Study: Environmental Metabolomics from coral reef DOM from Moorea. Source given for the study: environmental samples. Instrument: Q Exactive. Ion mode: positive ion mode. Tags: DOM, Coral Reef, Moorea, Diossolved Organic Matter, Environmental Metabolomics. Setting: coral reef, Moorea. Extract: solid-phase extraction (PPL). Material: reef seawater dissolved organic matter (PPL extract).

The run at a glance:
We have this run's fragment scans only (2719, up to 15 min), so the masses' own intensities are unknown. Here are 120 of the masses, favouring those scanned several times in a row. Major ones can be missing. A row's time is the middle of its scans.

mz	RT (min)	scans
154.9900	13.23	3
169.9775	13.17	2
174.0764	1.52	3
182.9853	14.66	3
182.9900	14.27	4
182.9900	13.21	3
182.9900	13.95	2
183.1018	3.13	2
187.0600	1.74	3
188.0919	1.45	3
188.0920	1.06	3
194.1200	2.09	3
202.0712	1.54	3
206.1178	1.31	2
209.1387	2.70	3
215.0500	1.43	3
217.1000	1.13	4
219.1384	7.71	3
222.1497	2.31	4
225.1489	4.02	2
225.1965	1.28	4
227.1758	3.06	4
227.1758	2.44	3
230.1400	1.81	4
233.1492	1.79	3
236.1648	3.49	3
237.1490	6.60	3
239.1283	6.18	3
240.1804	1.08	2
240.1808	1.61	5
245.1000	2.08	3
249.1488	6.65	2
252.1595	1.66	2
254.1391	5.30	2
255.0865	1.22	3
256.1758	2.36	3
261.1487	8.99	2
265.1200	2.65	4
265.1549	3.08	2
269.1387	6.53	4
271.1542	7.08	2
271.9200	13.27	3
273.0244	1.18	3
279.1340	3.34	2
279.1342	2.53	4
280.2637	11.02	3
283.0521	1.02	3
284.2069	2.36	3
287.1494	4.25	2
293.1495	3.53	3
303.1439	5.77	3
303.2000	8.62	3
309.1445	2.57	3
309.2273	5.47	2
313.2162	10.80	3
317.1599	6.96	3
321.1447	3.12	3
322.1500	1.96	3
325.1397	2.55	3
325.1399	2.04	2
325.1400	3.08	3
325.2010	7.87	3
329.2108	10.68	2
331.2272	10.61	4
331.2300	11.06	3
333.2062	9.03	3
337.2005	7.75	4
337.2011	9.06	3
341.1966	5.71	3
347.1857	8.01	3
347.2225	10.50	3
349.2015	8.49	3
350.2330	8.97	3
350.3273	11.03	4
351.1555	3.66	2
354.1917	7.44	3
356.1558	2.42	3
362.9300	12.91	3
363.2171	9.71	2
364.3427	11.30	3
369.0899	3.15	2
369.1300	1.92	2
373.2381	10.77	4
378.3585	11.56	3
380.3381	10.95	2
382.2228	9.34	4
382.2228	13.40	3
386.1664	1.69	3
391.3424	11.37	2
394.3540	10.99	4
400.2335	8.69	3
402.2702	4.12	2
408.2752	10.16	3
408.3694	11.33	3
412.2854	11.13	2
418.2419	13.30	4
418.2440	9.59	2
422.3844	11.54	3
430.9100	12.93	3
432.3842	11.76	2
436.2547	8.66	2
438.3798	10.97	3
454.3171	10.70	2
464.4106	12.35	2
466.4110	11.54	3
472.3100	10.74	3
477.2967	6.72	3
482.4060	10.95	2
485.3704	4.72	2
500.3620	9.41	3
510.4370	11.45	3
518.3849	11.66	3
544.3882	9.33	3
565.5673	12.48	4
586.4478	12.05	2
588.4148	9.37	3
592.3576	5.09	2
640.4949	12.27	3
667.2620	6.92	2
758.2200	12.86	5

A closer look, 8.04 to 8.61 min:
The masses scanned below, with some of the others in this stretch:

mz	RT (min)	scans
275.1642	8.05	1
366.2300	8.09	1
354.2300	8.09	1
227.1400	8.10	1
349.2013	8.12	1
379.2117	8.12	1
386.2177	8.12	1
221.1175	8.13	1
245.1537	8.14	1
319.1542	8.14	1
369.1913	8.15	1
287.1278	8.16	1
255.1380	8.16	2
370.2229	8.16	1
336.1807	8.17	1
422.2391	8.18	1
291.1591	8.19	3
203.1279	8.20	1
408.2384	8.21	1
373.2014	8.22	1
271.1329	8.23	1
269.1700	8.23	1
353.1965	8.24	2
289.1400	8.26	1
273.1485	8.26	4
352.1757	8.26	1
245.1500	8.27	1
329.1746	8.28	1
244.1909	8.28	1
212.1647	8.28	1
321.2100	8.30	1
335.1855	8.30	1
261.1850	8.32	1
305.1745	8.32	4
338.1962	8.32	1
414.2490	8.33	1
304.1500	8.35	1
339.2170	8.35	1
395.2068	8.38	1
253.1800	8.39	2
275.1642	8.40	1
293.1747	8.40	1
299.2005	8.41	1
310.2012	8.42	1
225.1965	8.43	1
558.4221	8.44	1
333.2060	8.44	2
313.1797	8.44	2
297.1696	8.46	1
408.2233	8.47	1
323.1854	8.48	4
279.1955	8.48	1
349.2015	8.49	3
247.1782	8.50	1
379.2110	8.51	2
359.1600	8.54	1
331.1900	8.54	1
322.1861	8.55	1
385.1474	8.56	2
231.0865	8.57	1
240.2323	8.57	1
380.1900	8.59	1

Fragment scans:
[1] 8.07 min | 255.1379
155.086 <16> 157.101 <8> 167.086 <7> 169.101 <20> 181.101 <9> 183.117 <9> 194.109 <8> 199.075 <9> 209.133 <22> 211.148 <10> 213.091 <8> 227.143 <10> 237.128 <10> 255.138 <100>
Composition C17H19O2+; not identified further.
Fragment ions: 255.138: C17H19O2+ (precursor) | 237.128: C17H17O+ | 227.143: C16H19O+ | 213.091: C14H13O2+ | 211.148: C16H19+ | 209.133: C16H17+ | 199.075: C13H11O2+ | 194.109: C15H14+• | 183.117: C14H15+ | 181.101: C14H13+ | 169.101: C13H13+ | 167.086: C13H11+ | 157.101: C12H13+ | 155.086: C12H11+

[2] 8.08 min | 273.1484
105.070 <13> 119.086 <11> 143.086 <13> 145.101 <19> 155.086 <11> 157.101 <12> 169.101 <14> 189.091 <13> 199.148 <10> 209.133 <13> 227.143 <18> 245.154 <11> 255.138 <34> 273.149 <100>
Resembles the [M+H-H2O]+ spectrum of parthenolide (C=C1C(=O)OC2C1CCC(C)=CCCC1(C)OC21, m/z 231.1380); the precursor differs by +C2H2O. Ion formula C17H21O3+. The scaffold is a hypothesis.
Fragment ions: 273.149: C17H21O3+ (precursor) | 255.138: C17H19O2+ | 245.154: C16H21O2+ | 227.143: C16H19O+ | 189.091: C12H13O2+ | 169.101: C13H13+ | 157.101: C12H13+ | 155.086: C12H11+ | 145.101: C11H13+ | 143.086: C11H11+ | 119.086: C9H11+ | 105.070: C8H9+

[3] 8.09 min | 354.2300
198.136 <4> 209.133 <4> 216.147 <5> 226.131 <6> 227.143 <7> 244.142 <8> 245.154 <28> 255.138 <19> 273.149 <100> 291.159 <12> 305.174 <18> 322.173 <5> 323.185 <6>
Likely formula C19H28O5 ([M+NH4]+, ion C19H32NO5+).
Fragment ions: 323.185: C18H27O5+ | 305.174: C18H25O4+ | 291.159: C17H23O4+ | 273.149: C17H21O3+ | 255.138: C17H19O2+ | 245.154: C16H21O2+ | 227.143: C16H19O+ | 209.133: C16H17+

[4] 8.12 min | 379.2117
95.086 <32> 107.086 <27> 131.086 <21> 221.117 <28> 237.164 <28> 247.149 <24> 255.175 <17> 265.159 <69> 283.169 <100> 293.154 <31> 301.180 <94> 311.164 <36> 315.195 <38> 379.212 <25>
Likely formula C21H30O6 ([M+H]+, ion C21H31O6+).
Fragment ions: 379.212: C21H31O6+ (precursor) | 315.195: C20H27O3+ | 311.164: C20H23O3+ | 301.180: C19H25O3+ | 293.154: C20H21O2+ | 283.169: C19H23O2+ | 265.159: C19H21O+ | 255.175: C18H23O+ | 247.149: C19H19+ | 237.164: C18H21+ | 221.117: C13H17O3+ | 131.086: C10H11+ | 107.086: C8H11+ | 95.086: C7H11+

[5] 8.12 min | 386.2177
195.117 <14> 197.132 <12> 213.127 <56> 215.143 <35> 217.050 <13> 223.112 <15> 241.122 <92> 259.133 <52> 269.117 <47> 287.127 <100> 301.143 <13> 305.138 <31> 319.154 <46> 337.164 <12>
Likely formula C19H28O7 ([M+NH4]+, ion C19H32NO7+).
Fragment ions: 337.164: C18H25O6+ | 319.154: C18H23O5+ | 305.138: C17H21O5+ | 301.143: C18H21O4+ | 287.127: C17H19O4+ | 269.117: C17H17O3+ | 259.133: C16H19O3+ | 241.122: C16H17O2+ | 223.112: C16H15O+ | 197.132: C15H17+ | 195.117: C15H15+

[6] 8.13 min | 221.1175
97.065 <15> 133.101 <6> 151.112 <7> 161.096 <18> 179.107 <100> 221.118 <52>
Composition C13H17O3+; not identified further.
Fragment ions: 221.118: C13H17O3+ (precursor) | 179.107: C11H15O2+ | 161.096: C11H13O+ | 151.112: C10H15O+ | 133.101: C10H13+ | 97.065: C6H9O+

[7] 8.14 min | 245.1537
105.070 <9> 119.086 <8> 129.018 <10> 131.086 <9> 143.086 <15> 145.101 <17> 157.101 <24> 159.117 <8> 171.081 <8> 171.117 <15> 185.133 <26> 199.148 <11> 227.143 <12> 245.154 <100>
Composition C16H21O2+; not identified further.
Fragment ions: 245.154: C16H21O2+ (precursor) | 227.143: C16H19O+ | 199.148: C15H19+ | 185.133: C14H17+ | 171.117: C13H15+ | 171.081: C12H11O+ | 159.117: C12H15+ | 157.101: C12H13+ | 145.101: C11H13+ | 143.086: C11H11+ | 131.086: C10H11+ | 119.086: C9H11+ | 105.070: C8H9+

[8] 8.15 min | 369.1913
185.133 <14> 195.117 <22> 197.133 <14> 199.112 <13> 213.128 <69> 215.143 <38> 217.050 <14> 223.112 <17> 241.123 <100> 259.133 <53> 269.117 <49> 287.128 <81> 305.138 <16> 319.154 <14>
Appears at about the same time as scan 5, and together they fit one molecule, C19H28O7, as [M+NH4]+ there and [M+H]+ here. So this ion is probably C19H29O7+.
Fragment ions: 319.154: C18H23O5+ | 305.138: C17H21O5+ | 287.128: C17H19O4+ | 269.117: C17H17O3+ | 259.133: C16H19O3+ | 241.123: C16H17O2+ | 223.112: C16H15O+ | 215.143: C15H19O+ | 199.112: C14H15O+ | 197.133: C15H17+ | 195.117: C15H15+ | 185.133: C14H17+

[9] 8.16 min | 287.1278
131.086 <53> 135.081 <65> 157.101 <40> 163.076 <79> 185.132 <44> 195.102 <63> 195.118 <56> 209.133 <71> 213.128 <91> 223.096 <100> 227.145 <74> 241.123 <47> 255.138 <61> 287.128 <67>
Composition C17H19O4+; not identified further.
Fragment ions: 287.128: C17H19O4+ (precursor) | 241.123: C16H17O2+ | 223.096: C12H15O4+ | 213.128: C15H17O+ | 209.133: C16H17+ | 195.118: C15H15+ | 195.102: C11H15O3+ | 185.132: C14H17+ | 163.076: C10H11O2+ | 157.101: C12H13+ | 135.081: C9H11O+ | 131.086: C10H11+

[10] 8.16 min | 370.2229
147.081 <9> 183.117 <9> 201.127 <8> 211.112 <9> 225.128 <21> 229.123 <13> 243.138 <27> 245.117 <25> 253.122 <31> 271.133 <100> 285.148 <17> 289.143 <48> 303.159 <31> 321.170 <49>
Likely formula C19H28O6 ([M+NH4]+, ion C19H32NO6+).
Fragment ions: 321.170: C18H25O5+ | 303.159: C18H23O4+ | 289.143: C17H21O4+ | 285.148: C18H21O3+ | 271.133: C17H19O3+ | 253.122: C17H17O2+ | 243.138: C16H19O2+ | 225.128: C16H17O+ | 201.127: C14H17O+ | 183.117: C14H15+ | 147.081: C10H11O+

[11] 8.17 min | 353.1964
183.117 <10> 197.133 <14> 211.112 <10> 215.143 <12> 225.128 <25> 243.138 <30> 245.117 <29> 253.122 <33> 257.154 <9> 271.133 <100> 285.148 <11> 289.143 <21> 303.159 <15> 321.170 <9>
Likely formula C19H28O6 ([M+H]+, ion C19H29O6+).
Fragment ions: 321.170: C18H25O5+ | 303.159: C18H23O4+ | 289.143: C17H21O4+ | 285.148: C18H21O3+ | 271.133: C17H19O3+ | 257.154: C17H21O2+ | 253.122: C17H17O2+ | 243.138: C16H19O2+ | 225.128: C16H17O+ | 215.143: C15H19O+ | 183.117: C14H15+

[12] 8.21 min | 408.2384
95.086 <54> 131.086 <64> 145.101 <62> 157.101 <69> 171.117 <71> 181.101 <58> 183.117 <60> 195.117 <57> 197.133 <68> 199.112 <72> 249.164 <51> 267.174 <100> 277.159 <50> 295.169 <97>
Likely formula C22H30O6 ([M+NH4]+, ion C22H34NO6+).
Fragment ions: 295.169: C20H23O2+ | 277.159: C20H21O+ | 267.174: C19H23O+ | 249.164: C19H21+ | 199.112: C14H15O+ | 197.133: C15H17+ | 195.117: C15H15+ | 183.117: C14H15+ | 181.101: C14H13+ | 171.117: C13H15+ | 157.101: C12H13+ | 145.101: C11H13+ | 131.086: C10H11+ | 95.086: C7H11+

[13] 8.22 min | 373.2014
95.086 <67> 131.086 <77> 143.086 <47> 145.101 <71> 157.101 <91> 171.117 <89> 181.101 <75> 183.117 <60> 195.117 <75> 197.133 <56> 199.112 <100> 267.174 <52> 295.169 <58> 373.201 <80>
Appears at about the same time as scan 12, and the two masses fit one molecule, C22H30O6, as [M+NH4]+ there and [M+H-H2O]+ here. That would make the ion C22H29O5+.
Fragment ions: 373.201: C22H29O5+ (precursor) | 295.169: C20H23O2+ | 267.174: C19H23O+ | 199.112: C14H15O+ | 197.133: C15H17+ | 195.117: C15H15+ | 183.117: C14H15+ | 181.101: C14H13+ | 171.117: C13H15+ | 157.101: C12H13+ | 145.101: C11H13+ | 143.086: C11H11+ | 131.086: C10H11+ | 95.086: C7H11+

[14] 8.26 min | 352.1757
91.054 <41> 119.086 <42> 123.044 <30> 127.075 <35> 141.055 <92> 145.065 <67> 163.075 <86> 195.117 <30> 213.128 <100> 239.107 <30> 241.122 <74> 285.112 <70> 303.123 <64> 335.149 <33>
Likely formula C18H22O6 ([M+NH4]+, ion C18H26NO6+).
Fragment ions: 335.149: C18H23O6+ | 303.123: C17H19O5+ | 285.112: C17H17O4+ | 241.122: C16H17O2+ | 239.107: C16H15O2+ | 213.128: C15H17O+ | 195.117: C15H15+ | 163.075: C10H11O2+ | 145.065: C10H9O+ | 141.055: C7H9O3+ | 127.075: C7H11O2+ | 123.044: C7H7O2+ | 119.086: C9H11+ | 91.054: C7H7+

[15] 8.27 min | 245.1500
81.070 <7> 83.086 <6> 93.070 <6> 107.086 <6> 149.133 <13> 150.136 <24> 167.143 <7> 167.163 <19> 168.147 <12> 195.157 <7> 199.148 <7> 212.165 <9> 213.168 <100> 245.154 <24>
Ion formula probably C11H21N2O4+. The call may need more than this one scan. Some main peaks are unassigned, so the spectrum may be mixed.

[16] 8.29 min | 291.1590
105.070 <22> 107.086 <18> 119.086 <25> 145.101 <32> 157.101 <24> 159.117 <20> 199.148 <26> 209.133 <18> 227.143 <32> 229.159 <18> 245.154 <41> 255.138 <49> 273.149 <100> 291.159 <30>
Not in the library, but it fragments like 14-Hydroxy-Parthenolide (C=C1C(=O)OC2C1CCC(CO)=CCCC1(C)OC21) offset by +26.0157 = +C2H2. Ion C17H23O4+, neutral C17H22O4. The scaffold is a hypothesis.
Fragment ions: 291.159: C17H23O4+ (precursor) | 273.149: C17H21O3+ | 255.138: C17H19O2+ | 245.154: C16H21O2+ | 227.143: C16H19O+ | 209.133: C16H17+ | 199.148: C15H19+ | 159.117: C12H15+ | 157.101: C12H13+ | 145.101: C11H13+ | 119.086: C9H11+ | 107.086: C8H11+ | 105.070: C8H9+

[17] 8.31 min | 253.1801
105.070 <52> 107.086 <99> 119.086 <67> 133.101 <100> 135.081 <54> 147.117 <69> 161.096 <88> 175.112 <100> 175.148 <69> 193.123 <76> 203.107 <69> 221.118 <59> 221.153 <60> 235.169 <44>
Likely formula C15H24O3 ([M+H]+, ion C15H25O3+).
Fragment ions: 235.169: C15H23O2+ | 221.153: C14H21O2+ | 193.123: C12H17O2+ | 175.148: C13H19+ | 175.112: C12H15O+ | 147.117: C11H15+ | 135.081: C9H11O+ | 133.101: C10H13+ | 119.086: C9H11+ | 107.086: C8H11+ | 105.070: C8H9+

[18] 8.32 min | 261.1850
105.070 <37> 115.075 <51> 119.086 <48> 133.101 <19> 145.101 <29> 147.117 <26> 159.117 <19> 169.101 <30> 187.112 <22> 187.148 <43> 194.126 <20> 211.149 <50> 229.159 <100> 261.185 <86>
Composition C17H25O2+; not identified further.
Fragment ions: 261.185: C17H25O2+ (precursor) | 229.159: C16H21O+ | 211.149: C16H19+ | 187.148: C14H19+ | 187.112: C13H15O+ | 159.117: C12H15+ | 147.117: C11H15+ | 145.101: C11H13+ | 133.101: C10H13+ | 119.086: C9H11+ | 115.075: C6H11O2+ | 105.070: C8H9+

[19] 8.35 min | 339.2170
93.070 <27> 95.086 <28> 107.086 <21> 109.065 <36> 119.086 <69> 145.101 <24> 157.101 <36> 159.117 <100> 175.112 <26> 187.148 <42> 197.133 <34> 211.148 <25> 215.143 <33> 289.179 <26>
Likely formula C19H30O5 ([M+H]+, ion C19H31O5+).
Fragment ions: 289.179: C18H25O3+ | 211.148: C16H19+ | 187.148: C14H19+ | 175.112: C12H15O+ | 159.117: C12H15+ | 157.101: C12H13+ | 145.101: C11H13+ | 119.086: C9H11+ | 109.065: C7H9O+ | 107.086: C8H11+ | 95.086: C7H11+ | 93.070: C7H9+

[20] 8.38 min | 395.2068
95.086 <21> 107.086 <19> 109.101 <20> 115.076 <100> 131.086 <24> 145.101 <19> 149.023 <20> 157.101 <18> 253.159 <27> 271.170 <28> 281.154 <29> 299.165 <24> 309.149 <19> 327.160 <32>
Likely formula C21H30O7 ([M+H]+, ion C21H31O7+).
Fragment ions: 327.160: C20H23O4+ | 309.149: C20H21O3+ | 299.165: C19H23O3+ | 281.154: C19H21O2+ | 271.170: C18H23O2+ | 253.159: C18H21O+ | 157.101: C12H13+ | 149.023: C8H5O3+ | 145.101: C11H13+ | 131.086: C10H11+ | 115.076: C6H11O2+ | 109.101: C8H13+ | 107.086: C8H11+ | 95.086: C7H11+

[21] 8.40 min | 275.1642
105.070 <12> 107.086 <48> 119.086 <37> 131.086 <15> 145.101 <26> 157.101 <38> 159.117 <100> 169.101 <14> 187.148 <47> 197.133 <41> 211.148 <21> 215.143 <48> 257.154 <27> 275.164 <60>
Composition C17H23O3+; not identified further.
Fragment ions: 275.164: C17H23O3+ (precursor) | 257.154: C17H21O2+ | 215.143: C15H19O+ | 211.148: C16H19+ | 197.133: C15H17+ | 187.148: C14H19+ | 169.101: C13H13+ | 159.117: C12H15+ | 157.101: C12H13+ | 145.101: C11H13+ | 131.086: C10H11+ | 119.086: C9H11+ | 107.086: C8H11+ | 105.070: C8H9+

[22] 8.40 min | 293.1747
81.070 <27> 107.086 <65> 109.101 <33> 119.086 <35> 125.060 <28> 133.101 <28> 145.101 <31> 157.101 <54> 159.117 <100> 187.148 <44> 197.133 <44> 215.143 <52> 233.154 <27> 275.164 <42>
Composition C17H25O4+; not identified further.
Fragment ions: 275.164: C17H23O3+ | 233.154: C15H21O2+ | 215.143: C15H19O+ | 197.133: C15H17+ | 187.148: C14H19+ | 159.117: C12H15+ | 157.101: C12H13+ | 145.101: C11H13+ | 133.101: C10H13+ | 125.060: C7H9O2+ | 119.086: C9H11+ | 109.101: C8H13+ | 107.086: C8H11+ | 81.070: C6H9+

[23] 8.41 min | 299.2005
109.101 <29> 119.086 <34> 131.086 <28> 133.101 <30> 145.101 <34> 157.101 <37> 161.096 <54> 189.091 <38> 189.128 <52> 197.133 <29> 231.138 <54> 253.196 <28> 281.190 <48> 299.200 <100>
Composition C20H27O2+; not identified further.
Fragment ions: 299.200: C20H27O2+ (precursor) | 281.190: C20H25O+ | 253.196: C19H25+ | 231.138: C15H19O2+ | 197.133: C15H17+ | 189.128: C13H17O+ | 189.091: C12H13O2+ | 161.096: C11H13O+ | 157.101: C12H13+ | 145.101: C11H13+ | 133.101: C10H13+ | 131.086: C10H11+ | 119.086: C9H11+ | 109.101: C8H13+

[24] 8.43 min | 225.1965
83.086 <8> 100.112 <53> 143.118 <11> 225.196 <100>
Dicyclohexylurea, O=C(NC1CCCCC1)NC1CCCCC1; C13H24N2O, [M+H]+. No standard was run. Class: Organic carbonic acids and derivatives.
Candidates for C13H24N2O [M+H]+, with the chance of each: 0.98 Dicyclohexylurea, O=C(NC1CCCCC1)NC1CCCCC1 | 0.02 something else
Fragment ions: 225.196: C13H25N2O+ (precursor) | 143.118: C7H15N2O+ (piece *NC(=O)NC1CCCCC1) | 100.112: C6H14N+ (piece *NC1CCCCC1) | 83.086: C6H11+ (piece *C1CCCCC1)

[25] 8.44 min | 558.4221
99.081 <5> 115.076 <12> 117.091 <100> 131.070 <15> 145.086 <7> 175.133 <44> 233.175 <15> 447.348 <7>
[M+NH4]+ of C27H56O10; best candidate, uncertain: PPG (9), CC(O)COC(C)COC(C)COC(C)COC(C)COC(C)COC(C)COC(C)COC(C)CO. Class: Organooxygen compounds.
Candidates for C27H56O10 [M+NH4]+, with the chance of each: 0.66 PPG (9), CC(O)COC(C)COC(C)COC(C)COC(C)COC(C)COC(C)COC(C)COC(C)CO | 0.34 something else
Fragment ions: 233.175: C12H25O4+ | 175.133: C9H19O3+ | 145.086: C7H13O3+ | 131.070: C6H11O3+ | 117.091: C6H13O2+ | 115.076: C6H11O2+ | 99.081: C6H11O+

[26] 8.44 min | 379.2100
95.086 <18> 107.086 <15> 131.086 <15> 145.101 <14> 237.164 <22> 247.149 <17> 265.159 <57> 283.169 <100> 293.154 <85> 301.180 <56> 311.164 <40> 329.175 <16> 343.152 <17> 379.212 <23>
Likely formula C21H30O6 ([M+H]+, ion C21H31O6+).
Fragment ions: 379.212: C21H31O6+ (precursor) | 329.175: C20H25O4+ | 311.164: C20H23O3+ | 301.180: C19H25O3+ | 293.154: C20H21O2+ | 283.169: C19H23O2+ | 265.159: C19H21O+ | 247.149: C19H19+ | 237.164: C18H21+ | 145.101: C11H13+ | 131.086: C10H11+ | 107.086: C8H11+ | 95.086: C7H11+

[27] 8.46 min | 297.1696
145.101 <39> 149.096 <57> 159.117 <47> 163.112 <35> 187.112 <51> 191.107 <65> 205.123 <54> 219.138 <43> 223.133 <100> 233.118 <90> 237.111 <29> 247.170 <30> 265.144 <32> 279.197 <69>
Likely formula C16H24O5 ([M+H]+, ion C16H25O5+).
Fragment ions: 265.144: C15H21O4+ | 233.118: C14H17O3+ | 223.133: C13H19O3+ | 219.138: C14H19O2+ | 205.123: C13H17O2+ | 191.107: C12H15O2+ | 187.112: C13H15O+ | 163.112: C11H15O+ | 159.117: C12H15+ | 149.096: C10H13O+ | 145.101: C11H13+

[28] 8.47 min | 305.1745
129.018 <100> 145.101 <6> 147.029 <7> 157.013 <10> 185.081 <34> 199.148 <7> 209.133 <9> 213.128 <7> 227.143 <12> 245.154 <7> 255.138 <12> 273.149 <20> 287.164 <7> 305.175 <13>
Ion formula probably C18H25O4+. This scan alone may not settle the call.
Fragment ions: 305.175: C18H25O4+ (precursor) | 287.164: C18H23O3+ | 273.149: C17H21O3+ | 255.138: C17H19O2+ | 245.154: C16H21O2+ | 227.143: C16H19O+ | 213.128: C15H17O+ | 209.133: C16H17+ | 199.148: C15H19+ | 185.081: C9H13O4+ | 145.101: C11H13+ | 129.018: C5H5O4+

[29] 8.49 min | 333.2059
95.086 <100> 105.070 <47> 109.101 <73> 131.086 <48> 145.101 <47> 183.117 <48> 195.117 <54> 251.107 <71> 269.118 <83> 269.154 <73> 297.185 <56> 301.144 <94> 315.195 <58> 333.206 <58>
Likely formula C20H28O4 ([M+H]+, ion C20H29O4+).
Fragment ions: 333.206: C20H29O4+ (precursor) | 315.195: C20H27O3+ | 297.185: C20H25O2+ | 269.154: C18H21O2+ | 183.117: C14H15+ | 145.101: C11H13+ | 131.086: C10H11+ | 109.101: C8H13+ | 105.070: C8H9+ | 95.086: C7H11+

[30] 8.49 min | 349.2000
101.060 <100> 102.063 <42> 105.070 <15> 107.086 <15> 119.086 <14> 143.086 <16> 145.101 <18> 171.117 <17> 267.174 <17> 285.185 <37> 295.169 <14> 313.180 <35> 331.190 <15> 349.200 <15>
Likely formula C20H28O5 ([M+H]+, ion C20H29O5+).
Fragment ions: 349.200: C20H29O5+ (precursor) | 331.190: C20H27O4+ | 313.180: C20H25O3+ | 295.169: C20H23O2+ | 285.185: C19H25O2+ | 267.174: C19H23O+ | 171.117: C13H15+ | 145.101: C11H13+ | 143.086: C11H11+ | 119.086: C9H11+ | 107.086: C8H11+ | 105.070: C8H9+ | 101.060: C5H9O2+

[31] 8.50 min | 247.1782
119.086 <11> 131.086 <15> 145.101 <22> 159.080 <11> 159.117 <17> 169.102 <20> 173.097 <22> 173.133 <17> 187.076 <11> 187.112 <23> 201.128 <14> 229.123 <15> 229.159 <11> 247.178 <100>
Comes out with scan 24, and the two masses fit one molecule, C13H24N2O, as [M+H]+ there and [M+Na]+ here. So this ion is probably C13H24N2NaO+.

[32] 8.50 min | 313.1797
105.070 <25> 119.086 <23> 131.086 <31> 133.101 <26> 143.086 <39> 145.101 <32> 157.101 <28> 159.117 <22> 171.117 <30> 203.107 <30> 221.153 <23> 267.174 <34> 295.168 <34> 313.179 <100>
Appears at about the same time as scan 30, and together they fit one molecule, C20H28O5, as [M+H]+ there and [M+H-2H2O]+ here. The ion is then C20H25O3+.
Fragment ions: 313.179: C20H25O3+ (precursor) | 267.174: C19H23O+ | 221.153: C14H21O2+ | 203.107: C13H15O2+ | 171.117: C13H15+ | 159.117: C12H15+ | 157.101: C12H13+ | 145.101: C11H13+ | 143.086: C11H11+ | 133.101: C10H13+ | 131.086: C10H11+ | 119.086: C9H11+ | 105.070: C8H9+

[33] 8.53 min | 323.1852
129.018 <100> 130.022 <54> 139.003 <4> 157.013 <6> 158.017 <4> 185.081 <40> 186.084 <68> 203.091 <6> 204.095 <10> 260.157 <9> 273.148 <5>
Likely formula C18H26O5 ([M+H]+, ion C18H27O5+).
Fragment ions: 273.148: C17H21O3+ | 203.091: C9H15O5+ | 185.081: C9H13O4+ | 157.013: C6H5O5+ | 129.018: C5H5O4+

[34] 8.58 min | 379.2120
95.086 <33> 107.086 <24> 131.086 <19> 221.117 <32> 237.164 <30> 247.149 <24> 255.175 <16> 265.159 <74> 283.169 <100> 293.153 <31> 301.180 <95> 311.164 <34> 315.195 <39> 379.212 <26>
Likely formula C21H30O6 ([M+H]+, ion C21H31O6+).
Fragment ions: 379.212: C21H31O6+ (precursor) | 315.195: C20H27O3+ | 311.164: C20H23O3+ | 301.180: C19H25O3+ | 293.153: C20H21O2+ | 283.169: C19H23O2+ | 265.159: C19H21O+ | 255.175: C18H23O+ | 247.149: C19H19+ | 237.164: C18H21+ | 221.117: C13H17O3+ | 131.086: C10H11+ | 107.086: C8H11+ | 95.086: C7H11+

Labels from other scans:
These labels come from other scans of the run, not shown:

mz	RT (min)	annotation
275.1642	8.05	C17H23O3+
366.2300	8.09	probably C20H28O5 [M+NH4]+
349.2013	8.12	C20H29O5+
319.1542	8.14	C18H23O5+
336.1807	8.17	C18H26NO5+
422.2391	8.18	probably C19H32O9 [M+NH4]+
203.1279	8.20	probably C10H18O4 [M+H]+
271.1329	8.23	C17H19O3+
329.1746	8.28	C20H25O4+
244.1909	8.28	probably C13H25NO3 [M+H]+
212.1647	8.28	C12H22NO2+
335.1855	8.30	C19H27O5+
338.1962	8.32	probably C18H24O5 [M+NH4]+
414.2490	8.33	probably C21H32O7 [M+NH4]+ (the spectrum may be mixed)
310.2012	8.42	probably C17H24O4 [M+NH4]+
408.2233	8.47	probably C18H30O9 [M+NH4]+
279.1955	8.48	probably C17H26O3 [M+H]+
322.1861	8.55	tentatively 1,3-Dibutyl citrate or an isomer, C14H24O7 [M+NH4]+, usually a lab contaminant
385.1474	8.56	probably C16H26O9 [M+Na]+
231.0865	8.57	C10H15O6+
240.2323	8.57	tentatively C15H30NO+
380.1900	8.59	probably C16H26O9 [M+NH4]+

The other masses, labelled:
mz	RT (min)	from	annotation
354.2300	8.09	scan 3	probably C19H28O5 [M+NH4]+
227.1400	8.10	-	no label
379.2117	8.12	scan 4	probably C21H30O6 [M+H]+
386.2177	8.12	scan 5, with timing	probably [M+NH4]+ of the molecule that gives 369.1913 (C19H28O7)
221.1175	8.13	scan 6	C13H17O3+
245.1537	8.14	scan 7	C16H21O2+
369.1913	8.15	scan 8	probably C19H28O7 [M+H]+
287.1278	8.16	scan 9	C17H19O4+
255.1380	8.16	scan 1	C17H19O2+
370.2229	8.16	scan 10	probably C19H28O6 [M+NH4]+
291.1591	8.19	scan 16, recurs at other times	C17H23O4+ (perhaps background, or a peak's tail)
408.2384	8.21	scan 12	probably C22H30O6 [M+NH4]+
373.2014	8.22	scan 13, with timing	probably [M+H-H2O]+ of the molecule that gives 408.2384 (C22H30O6)
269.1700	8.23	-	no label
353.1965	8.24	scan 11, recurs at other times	probably C19H28O6 [M+H]+ (perhaps background, or a peak's tail)
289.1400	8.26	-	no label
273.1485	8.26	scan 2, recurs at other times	C17H21O3+ (perhaps background, or a peak's tail)
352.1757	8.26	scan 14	probably C18H22O6 [M+NH4]+
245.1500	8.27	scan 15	tentatively C11H21N2O4+ (the spectrum may be mixed)
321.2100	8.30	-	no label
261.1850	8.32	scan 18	C17H25O2+
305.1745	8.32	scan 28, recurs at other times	tentatively C18H25O4+ (perhaps background, or a peak's tail)
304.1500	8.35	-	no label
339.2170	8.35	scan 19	probably C19H30O5 [M+H]+
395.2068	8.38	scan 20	probably C21H30O7 [M+H]+
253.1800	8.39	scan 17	probably C15H24O3 [M+H]+
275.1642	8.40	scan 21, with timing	probably [M+H-H2O]+ of the molecule that gives 310.2012 (C17H24O4)
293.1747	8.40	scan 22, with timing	probably [M+H]+ of the molecule that gives 310.2012 (C17H24O4)
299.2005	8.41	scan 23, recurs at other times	C20H27O2+ (perhaps background, or a peak's tail)
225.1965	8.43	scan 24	Dicyclohexylurea, C13H24N2O [M+H]+, usually a lab contaminant
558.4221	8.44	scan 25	tentatively PPG (9), C27H56O10 [M+NH4]+, usually a lab contaminant
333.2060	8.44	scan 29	probably C20H28O4 [M+H]+
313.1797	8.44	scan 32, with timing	probably [M+H-2H2O]+ of the molecule that gives 349.2015 (C20H28O5)
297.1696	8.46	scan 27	probably C16H24O5 [M+H]+
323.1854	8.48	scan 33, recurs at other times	probably C18H26O5 [M+H]+ (perhaps background, or a peak's tail)
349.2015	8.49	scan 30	probably C20H28O5 [M+H]+
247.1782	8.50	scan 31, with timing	probably [M+Na]+ of the molecule that gives 225.1965 (Dicyclohexylurea), usually a lab contaminant
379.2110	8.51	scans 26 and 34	probably C21H30O6 [M+H]+
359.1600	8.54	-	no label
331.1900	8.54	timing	probably [M+H-H2O]+ of the molecule that gives 349.2015 (C20H28O5)

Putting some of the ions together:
- At 8.15 min, 2 masses probably come from one molecule, C19H28O7: 369.1913 [M+H]+ and 386.2177 [M+NH4]+.
- At 8.21 min, 2 masses probably come from one molecule, C22H30O6: 408.2384 [M+NH4]+ and 373.2014 [M+H-H2O]+.
- At 8.42 min, 3 masses probably come from one molecule, C17H24O4: 310.2012 [M+NH4]+, 293.1747 [M+H]+ and 275.1642 [M+H-H2O]+.
- At 8.43 min, 2 masses probably come from one molecule, Dicyclohexylurea (C13H24N2O), usually a lab contaminant: 225.1965 [M+H]+ and 247.1782 [M+Na]+.
- At 8.49 min, 3 masses probably come from one molecule, C20H28O5: 349.2015 [M+H]+, 331.1900 [M+H-H2O]+ and 313.1797 [M+H-2H2O]+.